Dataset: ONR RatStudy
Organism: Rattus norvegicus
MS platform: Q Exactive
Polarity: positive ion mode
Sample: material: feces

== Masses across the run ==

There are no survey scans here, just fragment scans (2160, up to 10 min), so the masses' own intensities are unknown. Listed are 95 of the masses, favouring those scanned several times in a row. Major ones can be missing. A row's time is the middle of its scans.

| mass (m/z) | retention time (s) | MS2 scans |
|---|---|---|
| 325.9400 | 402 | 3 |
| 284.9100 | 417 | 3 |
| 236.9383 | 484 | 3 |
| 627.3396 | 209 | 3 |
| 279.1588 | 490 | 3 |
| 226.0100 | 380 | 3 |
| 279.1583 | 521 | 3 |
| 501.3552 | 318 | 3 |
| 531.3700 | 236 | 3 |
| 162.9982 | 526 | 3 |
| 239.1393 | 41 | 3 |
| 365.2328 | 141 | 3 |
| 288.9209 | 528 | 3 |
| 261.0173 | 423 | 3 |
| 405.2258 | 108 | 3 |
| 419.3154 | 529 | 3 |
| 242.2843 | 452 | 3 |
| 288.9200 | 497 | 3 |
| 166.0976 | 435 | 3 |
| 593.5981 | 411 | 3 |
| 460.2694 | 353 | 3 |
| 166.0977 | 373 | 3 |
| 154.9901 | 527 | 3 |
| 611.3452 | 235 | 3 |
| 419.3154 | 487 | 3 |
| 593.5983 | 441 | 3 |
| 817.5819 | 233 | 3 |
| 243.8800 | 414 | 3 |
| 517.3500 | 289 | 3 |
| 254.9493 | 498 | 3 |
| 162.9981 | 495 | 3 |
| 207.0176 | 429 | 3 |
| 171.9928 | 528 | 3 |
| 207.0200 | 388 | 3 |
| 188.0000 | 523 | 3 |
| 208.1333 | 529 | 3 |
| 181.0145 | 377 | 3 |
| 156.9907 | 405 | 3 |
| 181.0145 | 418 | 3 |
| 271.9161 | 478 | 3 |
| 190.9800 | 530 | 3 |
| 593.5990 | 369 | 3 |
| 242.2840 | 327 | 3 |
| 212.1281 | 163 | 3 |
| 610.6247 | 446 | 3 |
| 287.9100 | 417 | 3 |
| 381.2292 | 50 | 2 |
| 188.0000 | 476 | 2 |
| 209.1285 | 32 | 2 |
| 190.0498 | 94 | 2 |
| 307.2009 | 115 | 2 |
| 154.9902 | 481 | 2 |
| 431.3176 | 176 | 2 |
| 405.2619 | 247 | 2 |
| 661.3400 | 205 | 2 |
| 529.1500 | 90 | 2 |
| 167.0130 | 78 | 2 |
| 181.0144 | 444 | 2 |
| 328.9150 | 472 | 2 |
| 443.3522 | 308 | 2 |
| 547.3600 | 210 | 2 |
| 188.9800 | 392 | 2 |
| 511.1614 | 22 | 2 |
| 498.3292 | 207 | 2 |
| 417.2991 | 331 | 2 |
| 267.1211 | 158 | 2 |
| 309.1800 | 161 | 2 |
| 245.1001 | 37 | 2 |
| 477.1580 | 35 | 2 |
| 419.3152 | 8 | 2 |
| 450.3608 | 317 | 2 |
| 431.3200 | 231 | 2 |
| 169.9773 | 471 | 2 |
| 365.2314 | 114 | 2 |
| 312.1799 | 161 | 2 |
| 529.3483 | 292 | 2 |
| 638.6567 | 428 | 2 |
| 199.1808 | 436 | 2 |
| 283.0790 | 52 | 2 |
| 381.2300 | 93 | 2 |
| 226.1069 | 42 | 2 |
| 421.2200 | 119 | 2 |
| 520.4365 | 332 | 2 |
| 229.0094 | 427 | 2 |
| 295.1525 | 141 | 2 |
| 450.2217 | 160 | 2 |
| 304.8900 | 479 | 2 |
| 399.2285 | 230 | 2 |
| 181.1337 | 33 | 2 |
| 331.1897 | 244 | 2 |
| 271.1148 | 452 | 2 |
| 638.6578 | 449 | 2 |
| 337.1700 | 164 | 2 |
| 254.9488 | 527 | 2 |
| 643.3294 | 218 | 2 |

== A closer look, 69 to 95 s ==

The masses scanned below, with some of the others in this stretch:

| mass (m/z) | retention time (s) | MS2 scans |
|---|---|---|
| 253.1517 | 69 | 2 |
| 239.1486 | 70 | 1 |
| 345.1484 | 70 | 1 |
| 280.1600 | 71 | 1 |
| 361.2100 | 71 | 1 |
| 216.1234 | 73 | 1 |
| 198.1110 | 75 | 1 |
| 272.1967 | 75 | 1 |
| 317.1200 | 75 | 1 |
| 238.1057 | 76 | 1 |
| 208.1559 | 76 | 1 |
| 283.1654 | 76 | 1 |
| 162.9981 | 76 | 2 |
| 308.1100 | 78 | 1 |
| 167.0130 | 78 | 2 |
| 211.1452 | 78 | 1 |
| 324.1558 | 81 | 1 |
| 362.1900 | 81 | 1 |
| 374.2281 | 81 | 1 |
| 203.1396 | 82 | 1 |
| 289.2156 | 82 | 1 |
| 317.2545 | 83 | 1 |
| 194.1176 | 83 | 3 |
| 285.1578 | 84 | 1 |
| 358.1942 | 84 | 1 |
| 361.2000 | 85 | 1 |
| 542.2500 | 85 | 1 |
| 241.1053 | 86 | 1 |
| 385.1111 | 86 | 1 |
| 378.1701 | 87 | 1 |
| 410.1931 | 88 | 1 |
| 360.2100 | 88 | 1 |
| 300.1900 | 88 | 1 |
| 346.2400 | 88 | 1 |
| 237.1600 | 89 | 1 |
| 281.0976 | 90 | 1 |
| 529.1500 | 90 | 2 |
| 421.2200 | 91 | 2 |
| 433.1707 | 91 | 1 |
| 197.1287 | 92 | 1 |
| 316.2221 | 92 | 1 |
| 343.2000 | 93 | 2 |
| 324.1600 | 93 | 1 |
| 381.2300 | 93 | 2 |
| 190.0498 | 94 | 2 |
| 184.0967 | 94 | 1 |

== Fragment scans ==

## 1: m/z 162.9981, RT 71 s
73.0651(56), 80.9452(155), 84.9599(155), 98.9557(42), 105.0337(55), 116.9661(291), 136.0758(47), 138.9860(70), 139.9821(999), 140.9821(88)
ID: Reads as inorganic or metal-containing ion. (p = 0.80)

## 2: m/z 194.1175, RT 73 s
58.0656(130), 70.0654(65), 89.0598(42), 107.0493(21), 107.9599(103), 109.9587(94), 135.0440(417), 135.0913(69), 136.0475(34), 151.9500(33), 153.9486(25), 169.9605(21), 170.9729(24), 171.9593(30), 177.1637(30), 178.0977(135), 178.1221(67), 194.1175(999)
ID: Ion C11H16NO2+, likely [M+H]+ of C11H15NO2; structure open. (p = 0.85).
Peaks:
- 58.0656 = C3H8N+ loss of C8H8O2
- 70.0654 = C4H8N+ loss of C7H8O2
- 107.0493 = C7H7O+ loss of C4H9NO
- 135.0440 = C8H7O2+ loss of C3H9N
- 178.0977 = C11H14O2+•
- 194.1175 = C11H16NO2+ (precursor)
Structure candidates for C11H15NO2 [M+H]+, most likely first:
- Butyl 4-aminobenzoate, CCCCOC(=O)c1ccc(N)cc1: 5%
- CNC(C)Cc1cccc(C(=O)O)c1 (in silico): 4%
- CC(N)CCc1ccc2cc1OCO2: 3%
- not listed: 88%

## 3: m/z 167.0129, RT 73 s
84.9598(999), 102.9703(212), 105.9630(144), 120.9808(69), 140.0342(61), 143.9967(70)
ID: Reads as inorganic or metal-containing ion. (p = 0.80)

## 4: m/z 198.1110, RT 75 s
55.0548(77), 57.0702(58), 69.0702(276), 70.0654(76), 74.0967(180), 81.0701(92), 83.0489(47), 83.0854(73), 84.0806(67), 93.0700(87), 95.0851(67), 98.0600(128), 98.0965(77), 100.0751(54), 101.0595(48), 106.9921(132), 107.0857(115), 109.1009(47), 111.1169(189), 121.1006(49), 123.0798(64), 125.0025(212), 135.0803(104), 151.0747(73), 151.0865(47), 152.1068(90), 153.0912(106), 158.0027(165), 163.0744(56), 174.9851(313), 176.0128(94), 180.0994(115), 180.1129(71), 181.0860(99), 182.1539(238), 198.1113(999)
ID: Tentative composition C10H16NO3+. This scan alone may not settle the call. (p = 0.86).
Peaks:
- 55.0548 = C4H7+ loss of C6H9NO3
- 57.0702 = C4H9+ loss of C6H7NO3
- 69.0702 = C5H9+ loss of C5H7NO3
- 70.0654 = C4H8N+ loss of C6H8O3
- 74.0967 = C4H12N+ loss of C6H4O3
- 81.0701 = C6H9+ loss of C4H7NO3
- 83.0489 = C5H7O+ loss of C5H9NO2
- 83.0854 = C6H11+ loss of C4H5NO3
- 84.0806 = C5H10N+ loss of C5H6O3
- 93.0700 = C7H9+ loss of C3H7NO3
- 95.0851 = C7H11+ loss of C3H5NO3
- 98.0600 = C5H8NO+ loss of C5H8O2
- 98.0965 = C6H12N+ loss of C4H4O3
- 100.0751 = C5H10NO+ loss of C5H6O2
- 101.0595 = C5H9O2+ loss of C5H7NO
- 107.0857 = C8H11+ loss of C2H5NO3
- 109.1009 = C8H13+ loss of C2H3NO3
- 111.1169 = C8H15+ loss of C2HNO3
- 121.1006 = C9H13+ loss of CH3NO3
- 123.0798 = C8H11O+ loss of C2H5NO2
- 135.0803 = C9H11O+ loss of CH5NO2
- 151.0747 = C9H11O2+ loss of CH5NO
- 152.1068 = C9H14NO+ loss of CH2O2
- 153.0912 = C9H13O2+ loss of CH3NO
- 163.0744 = C10H11O2+ loss of H2O + NH3
- 181.0860 = C10H13O3+ loss of NH3
- 198.1113 = C10H16NO3+ (precursor)
Structure candidates for C10H15NO3 [M+H]+, most likely first:
- Mutanocyclin, CC(=O)C1=C(O)C(CC(C)C)NC1=O: 6%
- 1,7-octadienoylglycine, C=CCCCCC(C=O)=NCC(=O)O: 5%
- not listed: 89%

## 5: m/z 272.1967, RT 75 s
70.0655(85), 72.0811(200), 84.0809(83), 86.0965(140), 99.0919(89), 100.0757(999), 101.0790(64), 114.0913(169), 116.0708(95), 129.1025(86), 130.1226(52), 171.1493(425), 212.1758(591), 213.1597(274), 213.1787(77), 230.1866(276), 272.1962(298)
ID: Tentatively N-[4-[3-acetamidopropyl(acetyl)amino]butyl]acetamide, CC(=O)NCCCCN(CCCNC(C)=O)C(C)=O (C13H25N3O3, [M+H]+). (p = 0.56). Likely class: Carboxylic acids and derivatives.
Peaks:
- 70.0655 = C4H8N+
- 72.0811 = C4H10N+
- 84.0809 = C5H10N+ loss of C8H16N2O3
- 86.0965 = C5H12N+ loss of C8H14N2O3
- 99.0919 = C5H11N2+ loss of C8H15NO3
- 100.0757 = C5H10NO+ loss of C8H16N2O2
- 114.0913 = C6H12NO+ loss of C7H14N2O2
- 116.0708 = C5H10NO2+ loss of C8H16N2O
- 129.1025 = C6H13N2O+ loss of C7H13NO2
- 130.1226 = C7H16NO+ loss of C6H10N2O2
- 171.1493 = C9H19N2O+ loss of C4H7NO2
- 212.1758 = C11H22N3O+ loss of C2H4O2
- 213.1597 = C11H21N2O2+ loss of C2H5NO
- 230.1866 = C11H24N3O2+ loss of C2H2O
- 272.1962 = C13H26N3O3+ (precursor)
Structure candidates for C13H25N3O3 [M+H]+, most likely first:
- N-[4-[3-acetamidopropyl(acetyl)amino]butyl]acetamide, CC(=O)NCCCCN(CCCNC(C)=O)C(C)=O: 56%
- not listed: 44%

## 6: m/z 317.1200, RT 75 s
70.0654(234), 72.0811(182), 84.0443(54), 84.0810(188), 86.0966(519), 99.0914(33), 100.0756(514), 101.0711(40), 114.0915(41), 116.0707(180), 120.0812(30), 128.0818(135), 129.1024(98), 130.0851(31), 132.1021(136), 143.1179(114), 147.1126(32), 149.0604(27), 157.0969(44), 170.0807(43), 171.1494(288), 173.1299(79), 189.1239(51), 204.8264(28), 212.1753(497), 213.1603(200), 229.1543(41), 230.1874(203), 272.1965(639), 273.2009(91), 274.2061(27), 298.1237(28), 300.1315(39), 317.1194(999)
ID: Fragments with one fitting formula: 147.1126 C6H15N2O2+, 116.0707 C5H10NO2+, 101.0711 C4H9N2O+, 99.0914 C5H11N2+, 86.0966 C5H12N+, 84.0810 C5H10N+, 84.0443 C4H6NO+, 72.0811 C4H10N+, 70.0654 C4H8N+.

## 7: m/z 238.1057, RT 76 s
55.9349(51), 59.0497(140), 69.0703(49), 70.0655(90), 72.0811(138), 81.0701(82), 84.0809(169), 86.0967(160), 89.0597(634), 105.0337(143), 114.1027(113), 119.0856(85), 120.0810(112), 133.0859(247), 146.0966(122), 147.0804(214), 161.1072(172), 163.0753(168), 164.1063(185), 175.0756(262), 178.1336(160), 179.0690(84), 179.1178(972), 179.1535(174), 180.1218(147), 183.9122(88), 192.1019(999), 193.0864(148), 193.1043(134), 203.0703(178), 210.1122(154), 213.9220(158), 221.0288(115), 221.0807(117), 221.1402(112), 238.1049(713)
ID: Tentative composition C10H17NNaO4+. This scan alone may not settle the call.

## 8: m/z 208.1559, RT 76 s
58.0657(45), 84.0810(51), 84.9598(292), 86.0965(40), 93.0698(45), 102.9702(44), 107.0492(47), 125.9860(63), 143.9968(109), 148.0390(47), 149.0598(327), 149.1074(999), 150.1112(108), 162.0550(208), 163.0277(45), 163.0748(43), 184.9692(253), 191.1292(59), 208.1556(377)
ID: Tentative composition C10H18N5+. This spectrum alone may not be enough to confirm it.

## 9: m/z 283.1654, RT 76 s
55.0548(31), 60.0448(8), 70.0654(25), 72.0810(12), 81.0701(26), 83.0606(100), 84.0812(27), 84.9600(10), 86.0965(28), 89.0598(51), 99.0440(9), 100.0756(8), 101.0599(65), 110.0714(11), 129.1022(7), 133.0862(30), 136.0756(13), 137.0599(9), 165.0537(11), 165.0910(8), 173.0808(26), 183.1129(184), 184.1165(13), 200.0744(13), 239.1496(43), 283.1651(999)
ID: Tentative composition C14H23N2O4+. This spectrum alone may not be enough to confirm it. (p = 0.70).
Peaks:
- 55.0548 = C4H7+
- 60.0448 = C2H6NO+
- 70.0654 = C4H8N+
- 72.0810 = C4H10N+
- 81.0701 = C6H9+
- 83.0606 = C4H7N2+
- 84.0812 = C5H10N+ loss of C9H13NO4
- 86.0965 = C5H12N+ loss of C9H11NO4
- 99.0440 = C5H7O2+ loss of C9H16N2O2
- 100.0756 = C5H10NO+ loss of C9H13NO3
- 101.0599 = C5H9O2+ loss of C9H14N2O2
- 129.1022 = C6H13N2O+ loss of C8H10O3
- 136.0756 = C8H10NO+ loss of C6H13NO3
- 137.0599 = C8H9O2+ loss of C6H14N2O2
- 165.0537 = C9H9O3+ loss of C5H14N2O
- 165.0910 = C10H13O2+ loss of C4H10N2O2
- 173.0808 = C8H13O4+ loss of C6H10N2
- 183.1129 = C9H15N2O2+ loss of C5H8O2
- 283.1651 = C14H23N2O4+ (precursor)

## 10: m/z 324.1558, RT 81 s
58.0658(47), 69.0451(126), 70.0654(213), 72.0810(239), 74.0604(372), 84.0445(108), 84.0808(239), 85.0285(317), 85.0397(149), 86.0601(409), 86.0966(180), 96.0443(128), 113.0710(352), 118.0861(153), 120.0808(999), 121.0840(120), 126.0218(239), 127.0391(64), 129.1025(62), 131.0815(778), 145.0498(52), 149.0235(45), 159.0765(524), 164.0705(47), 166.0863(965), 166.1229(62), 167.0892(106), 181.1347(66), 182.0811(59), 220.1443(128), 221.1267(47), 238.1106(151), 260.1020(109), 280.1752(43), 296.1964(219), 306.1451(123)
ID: The ion is C15H22N3O5+. (p = 1.00). Likely class: Carboxylic acids and derivatives. Possibly formed in the source.
Peaks:
- 58.0658 = C3H8N+
- 69.0451 = C3H5N2+
- 70.0654 = C4H8N+
- 72.0810 = C4H10N+
- 74.0604 = C3H8NO+
- 84.0445 = C4H6NO+
- 84.0808 = C5H10N+
- 85.0285 = C4H5O2+
- 85.0397 = C3H5N2O+
- 86.0601 = C4H8NO+
- 86.0966 = C5H12N+
- 96.0443 = C5H6NO+
- 113.0710 = C5H9N2O+
- 118.0861 = C5H12NO2+
- 120.0808 = C8H10N+
- 127.0391 = C6H7O3+ loss of C9H15N3O2
- 129.1025 = C6H13N2O+ loss of C9H9NO4
- 131.0815 = C5H11N2O2+ loss of C10H11NO3
- 145.0498 = C6H9O4+ loss of C9H13N3O
- 149.0235 = C8H5O3+ loss of C7H17N3O2
- 159.0765 = C6H11N2O3+ loss of C9H11NO2
- 164.0705 = C9H10NO2+ loss of C6H12N2O3
- 166.0863 = C9H12NO2+ loss of C6H10N2O3
- 166.1229 = C10H16NO+ loss of C5H6N2O4
- 181.1347 = C10H17N2O+ loss of C5H5NO4
- 182.0811 = C9H12NO3+ loss of C6H10N2O2
- 220.1443 = C12H18N3O+ loss of C3H4O4
- 260.1020 = C13H14N3O3+
- 306.1451 = C15H20N3O4+ loss of H2O

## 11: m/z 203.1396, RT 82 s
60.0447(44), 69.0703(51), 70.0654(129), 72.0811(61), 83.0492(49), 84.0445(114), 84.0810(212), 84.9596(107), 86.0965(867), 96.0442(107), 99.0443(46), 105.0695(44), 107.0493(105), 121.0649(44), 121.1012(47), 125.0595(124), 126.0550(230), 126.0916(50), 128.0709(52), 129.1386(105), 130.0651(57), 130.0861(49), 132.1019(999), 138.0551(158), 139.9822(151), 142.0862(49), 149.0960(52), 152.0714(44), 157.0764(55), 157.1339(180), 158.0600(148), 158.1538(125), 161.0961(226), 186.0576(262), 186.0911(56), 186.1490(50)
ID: Ion C9H19N2O3+, likely [M+H]+ of C9H18N2O3; structure open. (p = 0.84). Likely class: Carboxylic acids and derivatives.
Peaks:
- 60.0447 = C2H6NO+ loss of C7H13NO2
- 69.0703 = C5H9+ loss of C4H10N2O3
- 70.0654 = C4H8N+ loss of C5H11NO3
- 72.0811 = C4H10N+ loss of C5H9NO3
- 83.0492 = C5H7O+ loss of C4H12N2O2
- 84.0445 = C4H6NO+ loss of C5H13NO2
- 84.0810 = C5H10N+ loss of C4H9NO3
- 86.0965 = C5H12N+ loss of C4H7NO3
- 96.0442 = C5H6NO+
- 99.0443 = C5H7O2+ loss of C4H12N2O
- 105.0695 = C8H9+
- 107.0493 = C7H7O+
- 121.0649 = C8H9O+
- 125.0595 = C7H9O2+
- 126.0550 = C6H8NO2+
- 126.0916 = C7H12NO+ loss of C2H7NO2
- 128.0709 = C6H10NO2+ loss of C3H9NO
- 129.1386 = C7H17N2+ loss of C2H2O3
- 130.0861 = C6H12NO2+ loss of C3H7NO
- 132.1019 = C6H14NO2+ loss of C3H5NO
- 142.0862 = C7H12NO2+ loss of C2H7NO
- 157.1339 = C8H17N2O+ loss of CH2O2
Structure candidates for C9H18N2O3 [M+H]+, most likely first:
- Ala-Ile, CCC(C)C(NC(=O)C(C)N)C(=O)O: 15%
- Ala-Leu, CC(C)CC(NC(=O)C(C)N)C(=O)O: 12%
- not listed: 73%

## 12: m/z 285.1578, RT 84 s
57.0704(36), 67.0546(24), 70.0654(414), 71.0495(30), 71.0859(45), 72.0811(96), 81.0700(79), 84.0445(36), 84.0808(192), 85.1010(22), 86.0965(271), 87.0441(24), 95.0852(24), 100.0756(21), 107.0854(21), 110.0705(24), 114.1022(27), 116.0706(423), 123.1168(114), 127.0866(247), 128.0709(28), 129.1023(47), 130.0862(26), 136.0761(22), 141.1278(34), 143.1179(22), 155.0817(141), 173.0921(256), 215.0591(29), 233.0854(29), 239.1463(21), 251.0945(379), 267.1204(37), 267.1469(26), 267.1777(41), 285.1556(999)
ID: Fragments with one fitting formula: 141.1278 C9H17O+, 136.0761 C8H10NO+, 123.1168 C9H15+, 116.0706 C5H10NO2+, 114.1022 C5H12N3+, 107.0854 C8H11+, 95.0852 C7H11+, 87.0441 C4H7O2+, 86.0965 C5H12N+, 85.1010 C6H13+, 84.0808 C5H10N+, 84.0445 C4H6NO+, 81.0700 C6H9+, 72.0811 C4H10N+, 71.0859 C5H11+, 71.0495 C4H7O+, 70.0654 C4H8N+, 67.0546 C5H7+, 57.0704 C4H9+. Ranked ion formulas (unconfirmed): C17H21N2O2+, score 0.25.

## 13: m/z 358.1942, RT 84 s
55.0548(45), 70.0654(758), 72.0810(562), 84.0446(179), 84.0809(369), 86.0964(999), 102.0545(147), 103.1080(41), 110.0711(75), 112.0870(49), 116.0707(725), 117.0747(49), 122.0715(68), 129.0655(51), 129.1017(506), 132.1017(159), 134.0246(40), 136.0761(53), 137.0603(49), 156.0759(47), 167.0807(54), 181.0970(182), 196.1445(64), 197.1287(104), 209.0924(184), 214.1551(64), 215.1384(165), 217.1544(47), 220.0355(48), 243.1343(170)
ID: Ion C16H28N3O6+, likely [M+H]+ of C16H27N3O6; structure open. (p = 0.94). Likely class: Carboxylic acids and derivatives.
Peaks:
- 55.0548 = C4H7+
- 70.0654 = C4H8N+
- 72.0810 = C4H10N+
- 84.0446 = C4H6NO+
- 84.0809 = C5H10N+
- 86.0964 = C5H12N+
- 102.0545 = C4H8NO2+
- 110.0711 = C5H8N3+
- 112.0870 = C5H10N3+
- 116.0707 = C5H10NO2+
- 122.0715 = C6H8N3+
- 129.0655 = C5H9N2O2+
- 129.1017 = C6H13N2O+
- 132.1017 = C6H14NO2+
- 134.0246 = C7H4NO2+
- 136.0761 = C8H10NO+
- 137.0603 = C8H9O2+
- 156.0759 = C6H10N3O2+
- 167.0807 = C8H11N2O2+ loss of C8H17NO4
- 181.0970 = C9H13N2O2+ loss of C7H15NO4
- 196.1445 = C10H18N3O+ loss of C6H10O5
- 197.1287 = C10H17N2O2+ loss of C6H11NO4
- 209.0924 = C10H13N2O3+ loss of C6H15NO3
- 214.1551 = C10H20N3O2+ loss of C6H8O4
- 215.1384 = C10H19N2O3+ loss of C6H9NO3
- 217.1544 = C10H21N2O3+ loss of C6H7NO3
- 243.1343 = C11H19N2O4+ loss of C5H9NO2
Structure candidates for C16H27N3O6 [M+H]+, most likely first:
- Pro-Glu-Ile, CCC(C)C(NC(=O)C(CCC(=O)O)NC(=O)C1CCCN1)C(=O)O: 12%
- Glu-Ile-Pro, CCC(C)C(NC(=O)C(N)CCC(=O)O)C(=O)N1CCCC1C(=O)O: 3%
- not listed: 85%

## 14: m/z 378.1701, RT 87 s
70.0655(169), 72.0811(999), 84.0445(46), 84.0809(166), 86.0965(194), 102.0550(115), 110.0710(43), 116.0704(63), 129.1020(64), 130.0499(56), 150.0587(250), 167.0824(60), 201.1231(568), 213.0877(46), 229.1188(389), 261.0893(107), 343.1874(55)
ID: Ion C15H28N3O6S+, likely [M+H]+ of C15H27N3O6S; structure open. (p = 0.98). Likely class: Polypeptides.
Peaks:
- 70.0655 = C4H8N+
- 72.0811 = C4H10N+
- 84.0445 = C4H6NO+
- 84.0809 = C5H10N+
- 86.0965 = C5H12N+
- 102.0550 = C4H8NO2+
- 110.0710 = C5H8N3+
- 116.0704 = C5H10NO2+
- 129.1020 = C6H13N2O+
- 130.0499 = C5H8NO3+
- 150.0587 = C5H12NO2S+
- 167.0824 = C8H11N2O2+
- 201.1231 = C9H17N2O3+ loss of C6H11NO3S
- 213.0877 = C9H13N2O4+ loss of C6H15NO2S
- 229.1188 = C10H17N2O4+ loss of C5H11NO2S
- 261.0893 = C10H17N2O4S+ loss of C5H11NO2
Structure candidates for C15H27N3O6S [M+H]+, most likely first:
- Val-Glu-Met, CSCCC(NC(=O)C(CCC(=O)O)NC(=O)C(N)C(C)C)C(=O)O: 50%
- not listed: 50%

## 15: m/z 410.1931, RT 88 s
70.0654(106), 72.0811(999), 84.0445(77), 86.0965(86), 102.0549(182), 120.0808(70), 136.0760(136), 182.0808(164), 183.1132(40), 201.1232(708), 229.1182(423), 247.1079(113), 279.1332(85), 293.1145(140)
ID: Ion C19H28N3O7+, likely [M+H]+ of C19H27N3O7; structure open. (p = 0.97). Likely class: Polypeptides.
Peaks:
- 70.0654 = C4H8N+
- 72.0811 = C4H10N+
- 84.0445 = C4H6NO+
- 86.0965 = C5H12N+
- 102.0549 = C4H8NO2+
- 120.0808 = C8H10N+
- 136.0760 = C8H10NO+
- 182.0808 = C9H12NO3+
- 183.1132 = C9H15N2O2+
- 201.1232 = C9H17N2O3+
- 229.1182 = C10H17N2O4+ loss of C9H11NO3
- 247.1079 = C13H15N2O3+ loss of C6H13NO4
- 279.1332 = C14H19N2O4+ loss of C5H9NO3
- 293.1145 = C14H17N2O5+ loss of C5H11NO2
Structure candidates for C19H27N3O7 [M+H]+, most likely first:
- Val-Glu-Tyr, CC(C)C(N)C(=O)NC(CCC(=O)O)C(=O)NC(Cc1ccc(O)cc1)C(=O)O: 48%
- Glu-Val-Tyr, CC(C)C(NC(=O)C(N)CCC(=O)O)C(=O)NC(Cc1ccc(O)cc1)C(=O)O: 8%
- not listed: 44%

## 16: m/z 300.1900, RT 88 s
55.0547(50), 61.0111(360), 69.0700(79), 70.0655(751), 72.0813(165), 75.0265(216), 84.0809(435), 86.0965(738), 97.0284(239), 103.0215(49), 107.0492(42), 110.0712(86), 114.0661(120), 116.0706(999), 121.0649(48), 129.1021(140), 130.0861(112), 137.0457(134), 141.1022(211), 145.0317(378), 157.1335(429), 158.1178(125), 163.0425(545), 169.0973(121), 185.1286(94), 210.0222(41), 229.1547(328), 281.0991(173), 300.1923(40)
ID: Ion C14H26N3O4+, likely [M+H]+ of C14H25N3O4; structure open. (p = 0.95). Likely class: Carboxylic acids and derivatives.
Peaks:
- 55.0547 = C4H7+
- 69.0700 = C5H9+
- 70.0655 = C4H8N+
- 72.0813 = C4H10N+
- 84.0809 = C5H10N+
- 86.0965 = C5H12N+
- 97.0284 = C5H5O2+
- 107.0492 = C7H7O+ loss of C7H19N3O3
- 110.0712 = C5H8N3+ loss of C9H18O4
- 114.0661 = C4H8N3O+ loss of C10H18O3
- 116.0706 = C5H10NO2+ loss of C9H16N2O2
- 121.0649 = C8H9O+ loss of C6H17N3O3
- 129.1021 = C6H13N2O+ loss of C8H13NO3
- 130.0861 = C6H12NO2+ loss of C8H14N2O2
- 141.1022 = C7H13N2O+ loss of C7H13NO3
- 157.1335 = C8H17N2O+ loss of C6H9NO3
- 158.1178 = C8H16NO2+ loss of C6H10N2O2
- 169.0973 = C8H13N2O2+ loss of C6H13NO2
- 185.1286 = C9H17N2O2+ loss of C5H9NO2
- 229.1547 = C11H21N2O3+ loss of C3H5NO
- 300.1923 = C14H26N3O4+ (precursor)
Structure candidates for C14H25N3O4 [M+H]+, most likely first:
- Ala-Ile-Pro, CCC(C)C(NC(=O)C(C)N)C(=O)N1CCCC1C(=O)O: 34%
- Ala-Leu-Pro, CC(C)CC(NC(=O)C(C)N)C(=O)N1CCCC1C(=O)O: 9%
- Leu-Ala-Pro, CC(C)CC(N)C(=O)NC(C)C(=O)N1CCCC1C(=O)O: 4%
- not listed: 53%

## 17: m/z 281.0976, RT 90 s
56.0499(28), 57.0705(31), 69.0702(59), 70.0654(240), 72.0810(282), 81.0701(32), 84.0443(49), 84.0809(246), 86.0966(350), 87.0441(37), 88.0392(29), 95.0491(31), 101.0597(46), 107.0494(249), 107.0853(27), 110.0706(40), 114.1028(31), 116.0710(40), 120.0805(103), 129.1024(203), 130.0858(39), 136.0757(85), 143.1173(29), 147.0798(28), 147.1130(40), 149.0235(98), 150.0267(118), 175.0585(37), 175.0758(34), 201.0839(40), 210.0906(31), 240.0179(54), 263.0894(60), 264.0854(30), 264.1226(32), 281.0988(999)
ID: Level 4: C9H17N2O8+.
Peaks:
- 56.0499 = C3H6N+
- 57.0705 = C4H9+
- 69.0702 = C5H9+
- 70.0654 = C4H8N+
- 72.0810 = C4H10N+
- 81.0701 = C6H9+
- 84.0443 = C4H6NO+ loss of C5H11NO7
- 84.0809 = C5H10N+ loss of C4H7NO8
- 86.0966 = C5H12N+ loss of C4H5NO8
- 87.0441 = C4H7O2+ loss of C5H10N2O6
- 88.0392 = C3H6NO2+ loss of C6H11NO6
- 95.0491 = C6H7O+ loss of C3H10N2O7
- 101.0597 = C5H9O2+ loss of C4H8N2O6
- 107.0494 = C7H7O+
- 107.0853 = C8H11+ loss of CH6N2O8
- 116.0710 = C5H10NO2+ loss of C4H7NO6
- 120.0805 = C8H10N+
- 129.1024 = C6H13N2O+ loss of C3H4O7
- 130.0858 = C6H12NO2+ loss of C3H5NO6
- 136.0757 = C8H10NO+
- 147.1130 = C6H15N2O2+ loss of C3H2O6
- 149.0235 = C8H5O3+
- 281.0988 = C9H17N2O8+ (precursor)

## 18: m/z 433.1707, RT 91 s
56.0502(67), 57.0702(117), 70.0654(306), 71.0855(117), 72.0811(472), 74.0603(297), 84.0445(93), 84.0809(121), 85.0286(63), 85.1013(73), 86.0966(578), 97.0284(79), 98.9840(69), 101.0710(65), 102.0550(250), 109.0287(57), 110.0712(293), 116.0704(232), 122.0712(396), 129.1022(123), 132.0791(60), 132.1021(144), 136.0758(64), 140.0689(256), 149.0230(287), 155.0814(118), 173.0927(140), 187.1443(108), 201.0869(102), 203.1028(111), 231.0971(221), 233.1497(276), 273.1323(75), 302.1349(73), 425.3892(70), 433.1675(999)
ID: Fragments with one fitting formula: 116.0704 C5H10NO2+, 109.0287 C6H5O2+, 102.0550 C4H8NO2+, 101.0710 C4H9N2O+, 86.0966 C5H12N+, 85.1013 C6H13+, 85.0286 C4H5O2+, 84.0809 C5H10N+, 84.0445 C4H6NO+, 74.0603 C3H8NO+, 72.0811 C4H10N+, 71.0855 C5H11+, 70.0654 C4H8N+, 57.0702 C4H9+, 56.0502 C3H6N+.

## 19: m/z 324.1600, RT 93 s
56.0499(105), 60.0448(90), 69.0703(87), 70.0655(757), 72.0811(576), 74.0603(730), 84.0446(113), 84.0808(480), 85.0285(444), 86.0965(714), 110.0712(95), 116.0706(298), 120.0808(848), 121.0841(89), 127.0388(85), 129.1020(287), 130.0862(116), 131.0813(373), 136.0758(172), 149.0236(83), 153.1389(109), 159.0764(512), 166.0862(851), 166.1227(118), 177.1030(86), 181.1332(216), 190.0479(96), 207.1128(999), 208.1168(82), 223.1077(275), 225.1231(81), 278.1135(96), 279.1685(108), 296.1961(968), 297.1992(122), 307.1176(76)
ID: Fragments with one fitting formula: 159.0764 C6H11N2O3+, 153.1389 C9H17N2+, 131.0813 C5H11N2O2+, 120.0808 C8H10N+, 116.0706 C5H10NO2+, 86.0965 C5H12N+, 85.0285 C4H5O2+, 84.0808 C5H10N+, 84.0446 C4H6NO+, 74.0603 C3H8NO+, 72.0811 C4H10N+, 70.0655 C4H8N+, 69.0703 C5H9+, 60.0448 C2H6NO+, 56.0499 C3H6N+.

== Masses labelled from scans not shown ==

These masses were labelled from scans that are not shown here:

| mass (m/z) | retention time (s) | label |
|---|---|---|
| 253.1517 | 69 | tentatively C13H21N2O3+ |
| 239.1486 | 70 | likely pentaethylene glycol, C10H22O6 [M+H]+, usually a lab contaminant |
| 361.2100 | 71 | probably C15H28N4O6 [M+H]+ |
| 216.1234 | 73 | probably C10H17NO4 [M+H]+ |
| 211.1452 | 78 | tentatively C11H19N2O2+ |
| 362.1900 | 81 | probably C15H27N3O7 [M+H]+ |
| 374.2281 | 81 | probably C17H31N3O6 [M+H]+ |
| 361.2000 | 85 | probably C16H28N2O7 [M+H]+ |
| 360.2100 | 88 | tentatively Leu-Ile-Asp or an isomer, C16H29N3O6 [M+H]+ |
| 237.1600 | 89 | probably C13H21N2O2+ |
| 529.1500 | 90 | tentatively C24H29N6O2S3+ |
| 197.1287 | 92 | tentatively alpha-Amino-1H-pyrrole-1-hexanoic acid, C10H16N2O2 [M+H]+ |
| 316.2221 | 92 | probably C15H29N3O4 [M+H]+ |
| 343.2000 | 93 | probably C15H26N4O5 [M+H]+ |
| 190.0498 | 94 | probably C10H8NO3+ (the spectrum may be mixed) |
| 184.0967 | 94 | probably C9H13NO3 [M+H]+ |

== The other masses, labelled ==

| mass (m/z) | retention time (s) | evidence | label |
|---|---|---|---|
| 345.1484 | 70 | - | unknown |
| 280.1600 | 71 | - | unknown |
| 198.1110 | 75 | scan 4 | tentatively C10H16NO3+ |
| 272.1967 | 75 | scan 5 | tentatively N-[4-[3-acetamidopropyl(acetyl)amino]butyl]acetamide, C13H25N3O3 [M+H]+ |
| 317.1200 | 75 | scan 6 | unknown |
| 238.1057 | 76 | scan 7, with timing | probably [M+Na]+ of the molecule that gives 216.1234 (C10H17NO4) |
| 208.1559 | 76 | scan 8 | tentatively C10H18N5+ |
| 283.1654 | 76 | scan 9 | tentatively C14H23N2O4+ |
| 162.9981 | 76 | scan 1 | probably an inorganic or metal-containing ion |
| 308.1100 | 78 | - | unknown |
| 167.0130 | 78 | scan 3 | probably an inorganic or metal-containing ion |
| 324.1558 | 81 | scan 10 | C15H22N3O5+ |
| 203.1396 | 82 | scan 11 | probably C9H18N2O3 [M+H]+ |
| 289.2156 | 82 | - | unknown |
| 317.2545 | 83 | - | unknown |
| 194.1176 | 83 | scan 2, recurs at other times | probably C11H15NO2 [M+H]+ (perhaps background, or a peak's tail) |
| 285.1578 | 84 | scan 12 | unknown |
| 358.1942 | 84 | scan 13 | probably C16H27N3O6 [M+H]+ |
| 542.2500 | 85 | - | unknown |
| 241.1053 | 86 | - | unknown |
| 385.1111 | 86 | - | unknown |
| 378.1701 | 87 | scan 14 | probably C15H27N3O6S [M+H]+ |
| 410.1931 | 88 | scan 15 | probably C19H27N3O7 [M+H]+ |
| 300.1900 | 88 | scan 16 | probably C14H25N3O4 [M+H]+ |
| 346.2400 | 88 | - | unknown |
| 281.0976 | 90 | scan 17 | C9H17N2O8+ |
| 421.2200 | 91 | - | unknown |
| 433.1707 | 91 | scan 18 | unknown |
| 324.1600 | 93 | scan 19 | unknown |
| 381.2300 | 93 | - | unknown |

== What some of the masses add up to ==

- At 73 s, 2 masses probably come from one molecule, C10H17NO4: 216.1234 [M+H]+ and 238.1057 [M+Na]+.